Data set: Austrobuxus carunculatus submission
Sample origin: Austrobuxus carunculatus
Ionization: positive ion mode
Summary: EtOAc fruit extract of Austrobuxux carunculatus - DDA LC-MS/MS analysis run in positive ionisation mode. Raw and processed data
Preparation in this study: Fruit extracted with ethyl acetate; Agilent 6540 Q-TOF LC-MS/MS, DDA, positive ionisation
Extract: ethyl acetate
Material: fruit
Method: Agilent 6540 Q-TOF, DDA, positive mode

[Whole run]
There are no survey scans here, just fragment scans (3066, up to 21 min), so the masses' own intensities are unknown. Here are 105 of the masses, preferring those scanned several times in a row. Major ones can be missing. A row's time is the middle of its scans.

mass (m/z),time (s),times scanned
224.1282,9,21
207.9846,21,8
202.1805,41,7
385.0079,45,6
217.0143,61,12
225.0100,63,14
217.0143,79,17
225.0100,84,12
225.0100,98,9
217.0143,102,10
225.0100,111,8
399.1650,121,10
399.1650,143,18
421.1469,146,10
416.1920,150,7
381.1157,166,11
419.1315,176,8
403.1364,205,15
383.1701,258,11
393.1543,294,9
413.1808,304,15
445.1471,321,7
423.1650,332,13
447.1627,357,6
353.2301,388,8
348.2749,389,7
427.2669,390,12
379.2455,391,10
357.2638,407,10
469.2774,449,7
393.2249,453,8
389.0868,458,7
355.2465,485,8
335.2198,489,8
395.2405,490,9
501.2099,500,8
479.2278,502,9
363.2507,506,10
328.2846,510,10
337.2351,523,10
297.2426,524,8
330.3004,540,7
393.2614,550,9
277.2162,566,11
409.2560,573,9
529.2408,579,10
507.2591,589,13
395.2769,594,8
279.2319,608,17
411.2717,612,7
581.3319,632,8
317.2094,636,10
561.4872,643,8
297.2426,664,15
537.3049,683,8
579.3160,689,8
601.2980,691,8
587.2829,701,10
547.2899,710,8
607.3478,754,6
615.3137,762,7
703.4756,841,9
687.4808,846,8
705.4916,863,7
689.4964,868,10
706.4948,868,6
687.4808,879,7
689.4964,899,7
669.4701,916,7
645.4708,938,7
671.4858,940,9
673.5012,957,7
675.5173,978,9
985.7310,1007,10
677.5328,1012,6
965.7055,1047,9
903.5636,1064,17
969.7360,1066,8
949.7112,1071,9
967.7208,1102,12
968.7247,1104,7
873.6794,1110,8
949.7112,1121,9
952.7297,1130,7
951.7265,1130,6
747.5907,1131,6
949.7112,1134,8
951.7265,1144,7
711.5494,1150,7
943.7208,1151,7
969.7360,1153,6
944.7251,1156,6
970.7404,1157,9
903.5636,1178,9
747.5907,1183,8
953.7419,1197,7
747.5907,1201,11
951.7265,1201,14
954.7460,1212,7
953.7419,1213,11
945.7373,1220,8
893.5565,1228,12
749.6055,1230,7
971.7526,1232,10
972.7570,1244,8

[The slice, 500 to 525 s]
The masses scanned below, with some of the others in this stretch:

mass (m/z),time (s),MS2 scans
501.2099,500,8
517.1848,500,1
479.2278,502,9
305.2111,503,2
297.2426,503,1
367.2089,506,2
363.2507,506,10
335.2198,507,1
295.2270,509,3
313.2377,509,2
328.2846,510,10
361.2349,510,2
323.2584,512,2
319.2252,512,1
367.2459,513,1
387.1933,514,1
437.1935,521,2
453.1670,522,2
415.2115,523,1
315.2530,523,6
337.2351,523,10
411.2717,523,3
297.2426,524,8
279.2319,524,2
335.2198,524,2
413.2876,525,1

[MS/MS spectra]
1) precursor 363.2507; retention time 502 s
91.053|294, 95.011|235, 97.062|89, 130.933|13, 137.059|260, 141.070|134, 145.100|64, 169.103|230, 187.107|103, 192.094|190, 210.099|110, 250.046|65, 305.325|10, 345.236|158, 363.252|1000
Tentative composition C20H36NaO4+.
Assigned peaks:
- 91.053 = C7H7+
- 95.011 = C3H4NaO2+
- 97.062 = C4H10NaO+
- 137.059 = C8H9O2+
- 141.070 = C11H9+
- 145.100 = C11H13+
- 363.252 = precursor

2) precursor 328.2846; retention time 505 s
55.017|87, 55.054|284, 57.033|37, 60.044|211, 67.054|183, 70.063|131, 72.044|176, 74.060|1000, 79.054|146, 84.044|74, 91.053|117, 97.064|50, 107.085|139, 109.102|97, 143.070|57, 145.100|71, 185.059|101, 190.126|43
Ion formula C19H38NO3+; adduct and structure open.
Assigned peaks:
- 55.017 = C3H3O+
- 55.054 = C4H7+
- 60.044 = C2H6NO+
- 67.054 = C5H7+
- 72.044 = C3H6NO+
- 74.060 = C3H8NO+
- 79.054 = C6H7+
- 84.044 = C4H6NO+
- 97.064 = C6H9O+
- 107.085 = C8H11+
- 109.102 = C8H13+
- 143.070 = C7H11O3+
- 145.100 = C11H13+

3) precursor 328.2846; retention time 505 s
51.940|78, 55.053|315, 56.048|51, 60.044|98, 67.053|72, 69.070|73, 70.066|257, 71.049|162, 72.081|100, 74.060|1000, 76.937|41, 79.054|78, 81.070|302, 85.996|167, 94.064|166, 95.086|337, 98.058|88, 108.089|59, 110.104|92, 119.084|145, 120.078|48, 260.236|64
Ion formula C19H38NO3+; adduct and structure open.
Assigned peaks:
- 55.053 = C4H7+
- 60.044 = C2H6NO+
- 69.070 = C5H9+
- 71.049 = C4H7O+
- 72.081 = C4H10N+
- 74.060 = C3H8NO+
- 79.054 = C6H7+
- 81.070 = C6H9+
- 95.086 = C7H11+
- 119.084 = C9H11+

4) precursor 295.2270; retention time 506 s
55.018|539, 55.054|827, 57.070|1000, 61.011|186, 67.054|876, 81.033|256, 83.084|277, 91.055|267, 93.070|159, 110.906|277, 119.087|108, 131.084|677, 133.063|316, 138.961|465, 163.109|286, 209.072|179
C18H31O3+; most likely C18H30O3 as [M+H]+. No structure assigned.
Assigned peaks:
- 55.018 = C3H3O+
- 55.054 = C4H7+
- 57.070 = C4H9+
- 67.054 = C5H7+
- 81.033 = C5H5O+
- 91.055 = C7H7+
- 93.070 = C7H9+
Chance of each structure for C18H30O3 [M+H]+:
- 0.26 8-(5-hexylfuran-2-yl)octanoic acid, CCCCCCc1ccc(CCCCCCCC(=O)O)o1
- 0.74 not listed

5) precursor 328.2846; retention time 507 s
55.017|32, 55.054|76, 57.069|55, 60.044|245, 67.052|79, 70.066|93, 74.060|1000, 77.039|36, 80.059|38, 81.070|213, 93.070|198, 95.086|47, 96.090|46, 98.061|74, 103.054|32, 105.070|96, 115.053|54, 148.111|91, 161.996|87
Ion formula C19H38NO3+; adduct and structure open.
Assigned peaks:
- 55.054 = C4H7+
- 57.069 = C4H9+
- 60.044 = C2H6NO+
- 70.066 = C4H8N+
- 74.060 = C3H8NO+
- 81.070 = C6H9+
- 93.070 = C7H9+
- 95.086 = C7H11+
- 98.061 = C5H8NO+
- 105.070 = C8H9+
- 148.111 = C10H14N+

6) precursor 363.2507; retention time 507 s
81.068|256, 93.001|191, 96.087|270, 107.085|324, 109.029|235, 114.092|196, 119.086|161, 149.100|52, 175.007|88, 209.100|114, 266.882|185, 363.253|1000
By mass alone: 119.086 C9H11+, 114.092 C6H12NO+, 107.085 C8H11+. No formula scored well. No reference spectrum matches.

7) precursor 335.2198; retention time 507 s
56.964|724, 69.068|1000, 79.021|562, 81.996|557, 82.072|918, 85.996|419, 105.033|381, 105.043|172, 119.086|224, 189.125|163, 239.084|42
Ion formula C18H32NaO4+; adduct and structure open. This ion alone may not settle the call. Much of the strong signal is not assigned to this ion.

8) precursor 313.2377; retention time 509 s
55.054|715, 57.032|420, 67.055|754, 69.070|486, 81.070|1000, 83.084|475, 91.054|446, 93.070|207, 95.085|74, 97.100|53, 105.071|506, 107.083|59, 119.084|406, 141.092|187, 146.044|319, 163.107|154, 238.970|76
C18H33O4+; most likely C18H32O4 as [M+H]+. No structure assigned.
Assigned peaks:
- 55.054 = C4H7+
- 67.055 = C5H7+
- 69.070 = C5H9+
- 81.070 = C6H9+
- 91.054 = C7H7+
- 93.070 = C7H9+
- 95.085 = C7H11+
- 97.100 = C7H13+
- 141.092 = C8H13O2+

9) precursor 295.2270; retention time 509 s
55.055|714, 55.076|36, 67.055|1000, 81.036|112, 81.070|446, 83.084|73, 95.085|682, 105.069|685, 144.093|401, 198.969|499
C18H31O3+; most likely C18H30O3 as [M+H]+. No structure assigned.
Assigned peaks:
- 55.055 = C4H7+
- 67.055 = C5H7+
- 81.070 = C6H9+
- 95.085 = C7H11+
- 105.069 = C8H9+
- 144.093 = C11H12+•

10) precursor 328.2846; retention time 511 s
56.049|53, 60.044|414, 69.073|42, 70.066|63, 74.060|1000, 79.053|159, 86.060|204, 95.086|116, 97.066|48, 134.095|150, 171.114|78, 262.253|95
Ion formula C19H38NO3+; adduct and structure open.
Assigned peaks:
- 56.049 = C3H6N+
- 60.044 = C2H6NO+
- 70.066 = C4H8N+
- 74.060 = C3H8NO+
- 86.060 = C4H8NO+
- 95.086 = C7H11+
- 262.253 = C18H32N+

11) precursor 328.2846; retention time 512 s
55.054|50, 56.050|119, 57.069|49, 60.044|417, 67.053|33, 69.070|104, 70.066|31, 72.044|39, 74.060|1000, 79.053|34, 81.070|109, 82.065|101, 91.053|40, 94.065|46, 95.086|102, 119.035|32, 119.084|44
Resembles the [M+H]+ spectrum of 3-hydroxyhexadecanoyl serine (CCCCCCCCCCCCCC(O)CC(=O)NC(CO)C(=O)O, m/z 360.2744); the precursor differs by -O2. 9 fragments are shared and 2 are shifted. That gives C19H37NO3 ([M+H]+). The link is tentative.
Assigned peaks:
- 55.054 = C4H7+
- 56.050 = C3H6N+
- 60.044 = C2H6NO+
- 67.053 = C5H7+
- 69.070 = C5H9+
- 74.060 = C3H8NO+
- 81.070 = C6H9+
- 95.086 = C7H11+

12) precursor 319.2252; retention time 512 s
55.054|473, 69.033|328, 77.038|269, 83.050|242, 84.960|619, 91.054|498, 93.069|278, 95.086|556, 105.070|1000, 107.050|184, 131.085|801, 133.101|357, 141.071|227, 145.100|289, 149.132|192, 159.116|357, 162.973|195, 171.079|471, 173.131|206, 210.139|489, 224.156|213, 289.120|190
By mass alone: 159.116 C12H15+, 149.132 C11H17+, 145.100 C11H13+, 133.101 C10H13+, 131.085 C10H11+, 105.070 C8H9+, 91.054 C7H7+, 77.038 C6H5+, 55.054 C4H7+. Commonly read as 91.054 (benzyl or tropylium), though other structures fit. No formula scored well. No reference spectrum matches.

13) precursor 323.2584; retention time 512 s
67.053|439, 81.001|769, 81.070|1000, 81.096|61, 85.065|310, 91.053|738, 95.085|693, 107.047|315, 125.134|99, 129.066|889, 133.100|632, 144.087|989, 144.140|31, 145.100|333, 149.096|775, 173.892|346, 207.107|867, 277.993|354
Tentative composition C20H35O3+. Much of the strong signal is not assigned to this ion.

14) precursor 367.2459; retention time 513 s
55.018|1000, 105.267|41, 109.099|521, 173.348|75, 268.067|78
Tentative composition C19H36NaO5+.
Assigned peaks:
- 55.018 = C3H3O+

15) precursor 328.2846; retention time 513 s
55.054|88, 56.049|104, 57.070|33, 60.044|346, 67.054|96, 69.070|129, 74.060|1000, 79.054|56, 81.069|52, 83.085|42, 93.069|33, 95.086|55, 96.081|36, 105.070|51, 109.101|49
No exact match. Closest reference: 3-hydroxyhexadecanoyl serine, CCCCCCCCCCCCCC(O)CC(=O)NC(CO)C(=O)O ([M+H]+ 360.2744), shifted by -31.9898 (-O2). 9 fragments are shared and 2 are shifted. Ion C19H38NO3+, neutral C19H37NO3. The link is tentative.
Assigned peaks:
- 55.054 = C4H7+
- 56.049 = C3H6N+
- 57.070 = C4H9+
- 60.044 = C2H6NO+
- 67.054 = C5H7+
- 69.070 = C5H9+
- 74.060 = C3H8NO+
- 83.085 = C6H11+
- 93.069 = C7H9+
- 95.086 = C7H11+
- 109.101 = C8H13+

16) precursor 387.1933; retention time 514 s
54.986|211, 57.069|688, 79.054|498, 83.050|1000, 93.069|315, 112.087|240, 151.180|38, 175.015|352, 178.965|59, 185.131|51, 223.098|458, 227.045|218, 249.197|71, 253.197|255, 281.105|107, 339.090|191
By mass alone: 83.050 C5H7O+, 79.054 C6H7+. No formula scored well. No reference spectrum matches.

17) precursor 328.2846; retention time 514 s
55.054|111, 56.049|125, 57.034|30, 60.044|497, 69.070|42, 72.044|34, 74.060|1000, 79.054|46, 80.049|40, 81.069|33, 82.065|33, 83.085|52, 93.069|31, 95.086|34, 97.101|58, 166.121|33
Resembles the [M+H]+ spectrum of 3-hydroxyhexadecanoyl serine (CCCCCCCCCCCCCC(O)CC(=O)NC(CO)C(=O)O, m/z 360.2744); the precursor differs by -O2. (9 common, 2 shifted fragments) Formula C19H37NO3, [M+H]+. Most simply two oxygens fewer, position undetermined. The scaffold is a hypothesis.
Assigned peaks:
- 55.054 = C4H7+
- 56.049 = C3H6N+
- 60.044 = C2H6NO+
- 69.070 = C5H9+
- 74.060 = C3H8NO+
- 81.069 = C6H9+
- 83.085 = C6H11+
- 95.086 = C7H11+
- 97.101 = C7H13+

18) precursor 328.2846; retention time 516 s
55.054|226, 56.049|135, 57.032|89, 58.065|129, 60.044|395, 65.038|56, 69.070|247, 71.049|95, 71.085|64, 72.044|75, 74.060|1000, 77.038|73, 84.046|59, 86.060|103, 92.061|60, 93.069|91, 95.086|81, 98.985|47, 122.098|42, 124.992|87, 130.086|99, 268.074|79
Ion formula C19H38NO3+; adduct and structure open.
Assigned peaks:
- 55.054 = C4H7+
- 56.049 = C3H6N+
- 58.065 = C3H8N+
- 60.044 = C2H6NO+
- 65.038 = C5H5+
- 69.070 = C5H9+
- 71.049 = C4H7O+
- 71.085 = C5H11+
- 72.044 = C3H6NO+
- 74.060 = C3H8NO+
- 77.038 = C6H5+
- 86.060 = C4H8NO+
- 95.086 = C7H11+
- 130.086 = C6H12NO2+

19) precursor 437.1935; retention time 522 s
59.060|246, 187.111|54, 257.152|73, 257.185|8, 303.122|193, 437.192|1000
Ion formula C24H30NaO6+; adduct and structure open. This ion alone may not settle the call.

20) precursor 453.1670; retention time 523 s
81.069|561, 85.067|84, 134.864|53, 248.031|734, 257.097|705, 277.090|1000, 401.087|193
Tentative composition C24H30KO6+. This ion alone may not settle the call. Much of the strong signal is not assigned to this ion.

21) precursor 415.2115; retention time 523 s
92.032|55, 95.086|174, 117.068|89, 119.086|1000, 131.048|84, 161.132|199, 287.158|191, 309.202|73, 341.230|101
Ion formula C24H31O6+; adduct and structure open.
Assigned peaks:
- 95.086 = C7H11+
- 119.086 = C9H11+
- 131.048 = C9H7O+
- 161.132 = C12H17+
Chance of each structure for C24H30O6 [M+H]+:
- 0.18 Dimethyldibenzylidene sorbitol, Cc1ccc(C2OC3COC(c4ccc(C)c(C)c4)OC3C(C(O)CO)O2)cc1C
- 0.07 CCc1ccc(C2OC3COC(c4ccc(CC)cc4)OC3C(C(O)CO)O2)cc1
- 0.75 not listed

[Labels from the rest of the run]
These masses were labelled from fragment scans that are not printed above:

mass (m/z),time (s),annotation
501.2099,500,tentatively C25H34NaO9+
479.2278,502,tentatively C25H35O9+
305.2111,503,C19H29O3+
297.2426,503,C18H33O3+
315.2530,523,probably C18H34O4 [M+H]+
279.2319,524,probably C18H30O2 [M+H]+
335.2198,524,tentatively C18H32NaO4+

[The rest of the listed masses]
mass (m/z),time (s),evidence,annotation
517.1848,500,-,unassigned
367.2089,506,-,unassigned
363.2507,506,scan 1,tentatively C20H36NaO4+
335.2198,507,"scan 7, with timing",probably [M+Na]+ of the molecule that gives 313.2377 (C18H32O4)
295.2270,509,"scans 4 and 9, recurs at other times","probably C18H30O3 [M+H]+ (perhaps background, or a peak's tail)"
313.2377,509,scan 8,probably C18H32O4 [M+H]+
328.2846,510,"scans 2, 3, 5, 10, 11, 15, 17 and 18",probably C19H37NO3 [M+H]+
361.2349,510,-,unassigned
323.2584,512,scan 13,tentatively C20H35O3+ (the spectrum may be mixed)
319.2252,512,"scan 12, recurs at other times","unassigned (perhaps background, or a peak's tail)"
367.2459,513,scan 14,tentatively C19H36NaO5+
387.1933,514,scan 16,unassigned
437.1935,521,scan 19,probably C24H30NaO6+
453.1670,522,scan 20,tentatively C24H30KO6+ (the spectrum may be mixed)
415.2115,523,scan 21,C24H31O6+
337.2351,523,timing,probably [M+Na]+ of the molecule that gives 315.2530 (C18H34O4)
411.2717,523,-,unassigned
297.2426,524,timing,probably [M+H-H2O]+ of the molecule that gives 315.2530 (C18H34O4)
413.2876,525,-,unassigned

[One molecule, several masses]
- At 509 s, 2 masses probably come from one molecule, C18H32O4: 313.2377 [M+H]+ and 335.2198 [M+Na]+.
- At 523 s, 3 masses probably come from one molecule, C18H34O4: 315.2530 [M+H]+, 337.2351 [M+Na]+ and 297.2426 [M+H-H2O]+.